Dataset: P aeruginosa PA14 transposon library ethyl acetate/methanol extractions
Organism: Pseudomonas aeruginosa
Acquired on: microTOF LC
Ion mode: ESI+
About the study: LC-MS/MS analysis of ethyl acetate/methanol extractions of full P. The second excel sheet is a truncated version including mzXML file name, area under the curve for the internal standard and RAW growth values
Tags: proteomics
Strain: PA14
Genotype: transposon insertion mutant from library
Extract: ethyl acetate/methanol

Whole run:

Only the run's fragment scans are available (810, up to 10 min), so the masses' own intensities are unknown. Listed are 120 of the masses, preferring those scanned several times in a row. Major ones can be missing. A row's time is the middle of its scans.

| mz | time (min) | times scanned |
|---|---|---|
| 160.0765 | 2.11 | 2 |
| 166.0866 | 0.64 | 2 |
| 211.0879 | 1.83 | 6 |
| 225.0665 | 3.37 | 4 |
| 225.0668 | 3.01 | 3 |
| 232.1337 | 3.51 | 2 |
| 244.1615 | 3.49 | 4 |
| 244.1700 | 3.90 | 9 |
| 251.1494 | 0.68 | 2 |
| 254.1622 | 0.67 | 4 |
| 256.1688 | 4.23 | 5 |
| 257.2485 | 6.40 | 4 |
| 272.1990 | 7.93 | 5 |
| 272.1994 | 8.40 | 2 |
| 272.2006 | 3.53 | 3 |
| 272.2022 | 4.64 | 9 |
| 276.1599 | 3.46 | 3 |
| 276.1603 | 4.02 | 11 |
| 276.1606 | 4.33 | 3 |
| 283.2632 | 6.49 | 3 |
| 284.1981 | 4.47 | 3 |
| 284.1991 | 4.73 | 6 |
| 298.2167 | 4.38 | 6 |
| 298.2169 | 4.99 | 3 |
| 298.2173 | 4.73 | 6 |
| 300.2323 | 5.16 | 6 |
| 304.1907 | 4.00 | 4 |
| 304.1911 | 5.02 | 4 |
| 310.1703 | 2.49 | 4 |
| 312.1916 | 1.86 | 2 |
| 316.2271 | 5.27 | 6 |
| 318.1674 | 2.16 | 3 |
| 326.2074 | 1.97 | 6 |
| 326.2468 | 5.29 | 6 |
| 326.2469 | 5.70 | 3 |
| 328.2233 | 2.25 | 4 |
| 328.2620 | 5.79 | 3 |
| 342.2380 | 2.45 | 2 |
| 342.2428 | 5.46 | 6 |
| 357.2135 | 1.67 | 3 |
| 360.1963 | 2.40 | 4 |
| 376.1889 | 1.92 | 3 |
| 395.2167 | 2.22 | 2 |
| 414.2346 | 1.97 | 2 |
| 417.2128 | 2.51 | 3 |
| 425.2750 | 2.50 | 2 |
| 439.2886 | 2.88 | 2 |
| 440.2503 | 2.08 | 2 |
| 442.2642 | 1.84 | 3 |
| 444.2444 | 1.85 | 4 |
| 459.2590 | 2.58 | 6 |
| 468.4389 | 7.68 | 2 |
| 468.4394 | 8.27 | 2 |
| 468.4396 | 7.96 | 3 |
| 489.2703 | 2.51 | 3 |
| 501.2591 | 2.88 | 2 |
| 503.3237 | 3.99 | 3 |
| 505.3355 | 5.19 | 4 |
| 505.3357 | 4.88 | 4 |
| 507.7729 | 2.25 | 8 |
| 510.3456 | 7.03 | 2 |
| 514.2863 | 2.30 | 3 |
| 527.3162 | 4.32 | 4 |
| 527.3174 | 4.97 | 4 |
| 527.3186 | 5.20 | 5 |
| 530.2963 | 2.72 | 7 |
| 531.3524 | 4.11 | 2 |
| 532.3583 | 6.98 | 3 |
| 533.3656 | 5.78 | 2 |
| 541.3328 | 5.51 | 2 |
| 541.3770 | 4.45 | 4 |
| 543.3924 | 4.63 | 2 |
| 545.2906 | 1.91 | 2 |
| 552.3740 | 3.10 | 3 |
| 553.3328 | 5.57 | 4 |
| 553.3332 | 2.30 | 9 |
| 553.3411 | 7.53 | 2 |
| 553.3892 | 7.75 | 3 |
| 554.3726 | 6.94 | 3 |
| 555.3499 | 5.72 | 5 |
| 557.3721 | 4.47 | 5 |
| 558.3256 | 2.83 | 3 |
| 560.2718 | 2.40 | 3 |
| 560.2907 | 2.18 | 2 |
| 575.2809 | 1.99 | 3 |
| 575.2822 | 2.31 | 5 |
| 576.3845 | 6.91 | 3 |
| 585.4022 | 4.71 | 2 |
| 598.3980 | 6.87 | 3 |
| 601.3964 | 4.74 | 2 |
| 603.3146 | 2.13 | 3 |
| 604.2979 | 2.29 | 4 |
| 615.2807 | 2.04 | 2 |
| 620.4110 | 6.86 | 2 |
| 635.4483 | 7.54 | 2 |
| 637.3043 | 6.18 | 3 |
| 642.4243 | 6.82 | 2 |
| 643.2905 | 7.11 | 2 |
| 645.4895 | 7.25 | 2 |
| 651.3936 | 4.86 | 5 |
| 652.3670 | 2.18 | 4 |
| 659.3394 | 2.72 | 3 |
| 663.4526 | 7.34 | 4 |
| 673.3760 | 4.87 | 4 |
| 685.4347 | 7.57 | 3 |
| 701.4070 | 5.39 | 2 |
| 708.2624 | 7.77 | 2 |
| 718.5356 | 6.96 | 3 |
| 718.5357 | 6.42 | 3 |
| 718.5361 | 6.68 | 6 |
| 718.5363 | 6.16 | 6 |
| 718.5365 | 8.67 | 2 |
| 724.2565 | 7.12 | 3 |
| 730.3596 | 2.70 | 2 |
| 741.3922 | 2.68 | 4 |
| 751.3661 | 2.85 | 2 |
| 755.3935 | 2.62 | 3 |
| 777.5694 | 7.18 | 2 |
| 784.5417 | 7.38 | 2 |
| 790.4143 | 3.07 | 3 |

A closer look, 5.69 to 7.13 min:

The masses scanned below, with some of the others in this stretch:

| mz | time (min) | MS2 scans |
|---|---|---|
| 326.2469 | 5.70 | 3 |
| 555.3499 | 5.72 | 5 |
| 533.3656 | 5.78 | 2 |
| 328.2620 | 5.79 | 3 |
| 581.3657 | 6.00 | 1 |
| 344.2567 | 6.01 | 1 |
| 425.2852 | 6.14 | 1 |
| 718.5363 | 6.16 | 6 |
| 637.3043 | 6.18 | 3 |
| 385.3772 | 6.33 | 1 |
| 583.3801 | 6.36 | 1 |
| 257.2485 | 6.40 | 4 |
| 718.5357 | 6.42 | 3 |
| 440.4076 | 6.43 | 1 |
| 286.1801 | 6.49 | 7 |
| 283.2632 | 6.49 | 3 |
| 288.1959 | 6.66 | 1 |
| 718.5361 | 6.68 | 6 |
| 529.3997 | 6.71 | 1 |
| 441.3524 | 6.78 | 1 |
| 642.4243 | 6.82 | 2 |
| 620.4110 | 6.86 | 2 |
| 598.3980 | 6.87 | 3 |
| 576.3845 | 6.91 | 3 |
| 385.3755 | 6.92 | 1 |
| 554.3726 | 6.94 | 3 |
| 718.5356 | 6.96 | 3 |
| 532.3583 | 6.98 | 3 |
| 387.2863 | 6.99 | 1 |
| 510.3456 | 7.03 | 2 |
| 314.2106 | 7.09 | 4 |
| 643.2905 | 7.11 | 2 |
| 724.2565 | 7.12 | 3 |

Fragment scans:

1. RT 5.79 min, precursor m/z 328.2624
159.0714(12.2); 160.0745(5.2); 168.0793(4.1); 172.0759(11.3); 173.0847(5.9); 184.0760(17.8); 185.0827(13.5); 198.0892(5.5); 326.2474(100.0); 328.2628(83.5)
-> Composition C22H34NO+; not identified further.

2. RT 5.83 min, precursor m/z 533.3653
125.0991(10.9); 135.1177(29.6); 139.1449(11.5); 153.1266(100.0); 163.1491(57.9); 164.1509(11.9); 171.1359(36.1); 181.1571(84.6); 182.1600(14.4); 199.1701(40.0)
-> Tentatively CCCCCCCCCC(CC(=O)OC(CCCCCCC)CC(=O)O)OC1OC(C)C(O)C(O)C1O or a related isomer (C28H52O9, [M+H]+). Likely class: Fatty Acyls.
Fragment ions:
- 135.1177 = C10H15+
- 153.1266 = C10H17O+
- 163.1491 = C12H19+
- 171.1359 = C10H19O2+
- 181.1571 = C12H21O+
- 199.1701 = C12H23O2+
Structure candidates for C28H52O9 [M+H]+, most likely first:
- CCCCCCCCCC(CC(=O)OC(CCCCCCC)CC(=O)O)OC1OC(C)C(O)C(O)C1O (0.26)
- CCCCCCCCCC(CC(=O)O)OC(=O)CC(CCCCCCC)OC1OC(C)C(O)C(O)C1O (0.18)
- something else (0.56)

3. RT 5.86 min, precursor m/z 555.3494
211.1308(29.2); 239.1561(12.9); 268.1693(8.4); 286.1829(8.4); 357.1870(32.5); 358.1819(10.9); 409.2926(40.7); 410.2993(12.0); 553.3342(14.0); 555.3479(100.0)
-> Elutes with scan 2, and the two masses fit one molecule, C28H52O9, as [M+H]+ there and [M+Na]+ here. Without that clue: Tentatively CCCCCCCCCC(CC(=O)O)OC(=O)CC(CCCCCCC)OC1OC(C)C(O)C(O)C1O or a related isomer (C28H52O9, [M+Na]+). Likely class: Fatty Acyls. A better scan would help confirm this.
Fragment ions:
- 409.2926 = C22H42NaO5+ (C6H10O4 lost)
- 555.3479 = precursor
Structure candidates for C28H52O9 [M+Na]+, most likely first:
- CCCCCCCCCC(CC(=O)O)OC(=O)CC(CCCCCCC)OC1OC(C)C(O)C(O)C1O (0.36)
- CCCCCCCCCC(CC(=O)OC(CCCCCCC)CC(=O)O)OC1OC(C)C(O)C(O)C1O (0.09)
- something else (0.55)

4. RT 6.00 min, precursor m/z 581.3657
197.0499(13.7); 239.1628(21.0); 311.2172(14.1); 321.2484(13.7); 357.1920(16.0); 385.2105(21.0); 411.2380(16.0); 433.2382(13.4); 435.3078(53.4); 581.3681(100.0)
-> Likely formula C30H54O9 ([M+Na]+, ion C30H54NaO9+). Likely class: Fatty Acyls. A better scan would help confirm this.
Fragment ions:
- 311.2172 = C16H32NaO4+
- 435.3078 = C24H44NaO5+ (C6H10O4 lost)
- 581.3681 = precursor
Structure candidates for C30H54O9 [M+Na]+, most likely first:
- CCCCCCCC=CC(CC(=O)O)OC(=O)CC(CCCCCCCCC)OC1OC(C)C(O)C(O)C1O (in silico) (0.11)
- CCCCCCC=CCCCC(CC(=O)OC(CCCCCCC)CC(=O)O)OC1OC(C)C(O)C(O)C1O (0.04)
- something else (0.85)

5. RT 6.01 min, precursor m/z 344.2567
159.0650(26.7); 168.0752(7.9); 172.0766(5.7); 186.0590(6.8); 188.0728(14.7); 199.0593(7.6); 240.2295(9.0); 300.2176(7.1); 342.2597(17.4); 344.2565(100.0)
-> Tentative composition C22H34NO2+. A better scan would help confirm this.

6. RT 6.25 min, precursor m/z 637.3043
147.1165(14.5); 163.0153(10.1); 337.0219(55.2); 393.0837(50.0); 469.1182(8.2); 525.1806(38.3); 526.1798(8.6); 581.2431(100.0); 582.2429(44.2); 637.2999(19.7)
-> Tentative composition C33H51O8P2+.
Fragment ions:
- 147.1165 = C11H15+
- 163.0153 = C5H8O4P+
- 393.0837 = C15H23O8P2+
- 469.1182 = C21H27O8P2+ (C12H24 lost)
- 525.1806 = C25H35O8P2+ (C8H16 lost)
- 581.2431 = C29H43O8P2+ (C4H8 lost)
- 637.2999 = precursor
Structure candidates for C33H50O8P2 [M+H]+, most likely first:
- CC(C)(C)c1ccc(OP2(=O)OCC3(CO2)COP(=O)(Oc2ccc(C(C)(C)C)cc2C(C)(C)C)OC3)c(C(C)(C)C)c1 (0.47)
- something else (0.53)

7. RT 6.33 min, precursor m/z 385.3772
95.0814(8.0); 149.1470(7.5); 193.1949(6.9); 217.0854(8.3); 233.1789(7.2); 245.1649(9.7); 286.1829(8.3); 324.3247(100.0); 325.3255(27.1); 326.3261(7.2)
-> Likely formula C23H48N2O2 ([M+H]+, ion C23H49N2O2+). Likely class: Fatty Acyls.
Fragment ions:
- 193.1949 = C14H25+
- 324.3247 = C21H42NO+ (C2H7NO lost)
Structure candidates for C23H48N2O2 [M+H]+, most likely first:
- N,N-dimethyl-3-(octadecanoylamino)propan-1-amine oxide, CCCCCCCCCCCCCCCCCC(=O)NCCC[N+](C)(C)[O-] (0.34)
- CC(C)CCCCCCCCCCCCCCC(=O)NCCC[N+](C)(C)[O-] (0.05)
- something else (0.61)

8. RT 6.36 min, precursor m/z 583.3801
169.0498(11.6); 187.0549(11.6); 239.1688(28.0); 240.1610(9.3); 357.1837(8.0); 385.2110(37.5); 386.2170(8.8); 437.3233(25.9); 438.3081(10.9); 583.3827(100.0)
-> Composition C30H56NaO9+; not identified further. A better scan would help confirm this.

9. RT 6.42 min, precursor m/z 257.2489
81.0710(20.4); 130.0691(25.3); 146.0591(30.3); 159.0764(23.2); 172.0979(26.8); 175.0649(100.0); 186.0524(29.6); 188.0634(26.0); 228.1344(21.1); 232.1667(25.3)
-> Tentative composition C16H33O2+. A better scan would help confirm this. Much of the strong signal is not assigned to this ion.

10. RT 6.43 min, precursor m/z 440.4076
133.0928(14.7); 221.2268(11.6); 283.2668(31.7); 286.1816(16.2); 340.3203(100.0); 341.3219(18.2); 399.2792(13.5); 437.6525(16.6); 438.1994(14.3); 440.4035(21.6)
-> Tentative composition C27H54NO3+. A better scan would help confirm this.

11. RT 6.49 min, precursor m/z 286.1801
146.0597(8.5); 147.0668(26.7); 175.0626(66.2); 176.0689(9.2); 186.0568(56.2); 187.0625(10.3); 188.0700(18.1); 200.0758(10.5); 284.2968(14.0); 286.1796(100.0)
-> Likely formula C18H23NO2 ([M+H]+, ion C18H24NO2+).
Fragment ions:
- 146.0597 = C9H8NO+ (C9H16O lost)
- 176.0689 = C10H10NO2+ (C8H14 lost)
- 186.0568 = C11H8NO2+ (C7H16 lost)
- 188.0700 = C11H10NO2+ (C7H14 lost)
- 286.1796 = precursor
Structure candidates for C18H23NO2 [M+H]+, most likely first:
- 1-hydroxy-2-(non-1-en-1-yl)quinolin-4-one, CCCCCCCC=Cc1cc(=O)c2ccccc2n1O (0.15)
- 1-hydroxy-2-[(E)-non-2-enyl]quinolin-4-one, CCCCCCC=CCc1cc(=O)c2ccccc2n1O (0.04)
- something else (0.81)

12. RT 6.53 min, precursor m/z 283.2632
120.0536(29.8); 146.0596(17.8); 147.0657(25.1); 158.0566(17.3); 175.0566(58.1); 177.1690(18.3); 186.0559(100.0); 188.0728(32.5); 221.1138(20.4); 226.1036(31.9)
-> Tentative composition C18H35O2+. A better scan would help confirm this. Much of the strong signal is not assigned to this ion.

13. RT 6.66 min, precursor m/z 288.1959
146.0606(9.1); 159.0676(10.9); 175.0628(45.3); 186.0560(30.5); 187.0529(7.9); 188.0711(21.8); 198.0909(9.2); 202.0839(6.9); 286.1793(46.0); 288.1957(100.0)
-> Composition C18H26NO2+; not identified further. Likely class: Quinolines and derivatives.
Fragment ions:
- 146.0606 = C9H8NO+ (C9H18O lost)
- 188.0711 = C11H10NO2+ (C7H16 lost)
- 202.0839 = C12H12NO2+ (C6H14 lost)
- 288.1957 = precursor

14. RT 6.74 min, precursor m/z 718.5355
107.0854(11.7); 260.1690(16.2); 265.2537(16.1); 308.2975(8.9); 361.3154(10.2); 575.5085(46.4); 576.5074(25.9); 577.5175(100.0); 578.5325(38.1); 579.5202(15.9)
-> Likely formula C39H76NO8P ([M+H]+, ion C39H77NO8P+). Likely class: Glycerophospholipids.
Fragment ions:
- 107.0854 = C8H11+
- 265.2537 = C18H33O+
- 308.2975 = C20H38NO+
- 575.5085 = C37H67O4+
- 576.5074 = C33H71NO4P+ (C6H6O4 lost)
- 577.5175 = C37H69O4+ (C2H8NO4P lost)
- 578.5325 = C33H73NO4P+ (C6H4O4 lost)

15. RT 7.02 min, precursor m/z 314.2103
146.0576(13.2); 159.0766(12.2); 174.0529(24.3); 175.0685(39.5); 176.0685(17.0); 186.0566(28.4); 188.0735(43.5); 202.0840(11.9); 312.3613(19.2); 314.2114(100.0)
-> Tentative composition C20H28NO2+.

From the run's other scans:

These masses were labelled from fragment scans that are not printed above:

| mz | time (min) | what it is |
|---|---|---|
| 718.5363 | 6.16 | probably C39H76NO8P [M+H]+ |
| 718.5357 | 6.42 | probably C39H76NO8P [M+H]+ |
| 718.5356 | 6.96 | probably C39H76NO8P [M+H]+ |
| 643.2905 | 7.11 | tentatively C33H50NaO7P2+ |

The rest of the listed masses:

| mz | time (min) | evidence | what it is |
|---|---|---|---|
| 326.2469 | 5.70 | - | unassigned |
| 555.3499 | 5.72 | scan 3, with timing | tentatively CCCCCCCCCC(CC(=O)O)OC(=O)CC(CCCCCCC)OC1OC(C)C(O)C(O)C1O or an isomer, C28H52O9 [M+Na]+, though it may just be [M+Na]+ of the molecule that gives 533.3656 (C28H52O9) |
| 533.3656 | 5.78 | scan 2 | tentatively CCCCCCCCCC(CC(=O)OC(CCCCCCC)CC(=O)O)OC1OC(C)C(O)C(O)C1O or an isomer, C28H52O9 [M+H]+ |
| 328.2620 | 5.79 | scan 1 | probably C22H34NO+ |
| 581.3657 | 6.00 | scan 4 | probably C30H54O9 [M+Na]+ |
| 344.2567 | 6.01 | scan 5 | tentatively C22H34NO2+ |
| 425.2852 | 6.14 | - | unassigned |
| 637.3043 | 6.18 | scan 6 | tentatively C33H51O8P2+ |
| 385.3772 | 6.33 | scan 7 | probably C23H48N2O2 [M+H]+ |
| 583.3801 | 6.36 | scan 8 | probably C30H56NaO9+ |
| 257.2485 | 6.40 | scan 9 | tentatively C16H33O2+ (the spectrum may be mixed) |
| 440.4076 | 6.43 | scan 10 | tentatively C27H54NO3+ |
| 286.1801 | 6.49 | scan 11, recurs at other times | probably C18H23NO2 [M+H]+ (perhaps background, or a peak's tail) |
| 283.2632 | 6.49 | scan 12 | tentatively C18H35O2+ (the spectrum may be mixed) |
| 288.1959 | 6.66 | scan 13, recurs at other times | C18H26NO2+ (perhaps background, or a peak's tail) |
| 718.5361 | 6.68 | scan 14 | probably C39H76NO8P [M+H]+ |
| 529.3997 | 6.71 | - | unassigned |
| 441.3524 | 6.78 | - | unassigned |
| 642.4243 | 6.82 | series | probably an ethoxylated polymer, in a series with steps of C2H4O |
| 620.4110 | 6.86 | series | probably an ethoxylated polymer, in a series with steps of C2H4O |
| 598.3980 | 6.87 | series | probably an ethoxylated polymer, in a series with steps of C2H4O |
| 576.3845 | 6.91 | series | probably an ethoxylated polymer, in a series with steps of C2H4O |
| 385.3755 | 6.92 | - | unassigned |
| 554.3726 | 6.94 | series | probably an ethoxylated polymer, in a series with steps of C2H4O |
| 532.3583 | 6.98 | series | probably an ethoxylated polymer, in a series with steps of C2H4O |
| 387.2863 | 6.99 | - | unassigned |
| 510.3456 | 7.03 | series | probably an ethoxylated polymer, in a series with steps of C2H4O |
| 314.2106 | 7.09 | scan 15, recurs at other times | tentatively C20H28NO2+ (perhaps background, or a peak's tail) |
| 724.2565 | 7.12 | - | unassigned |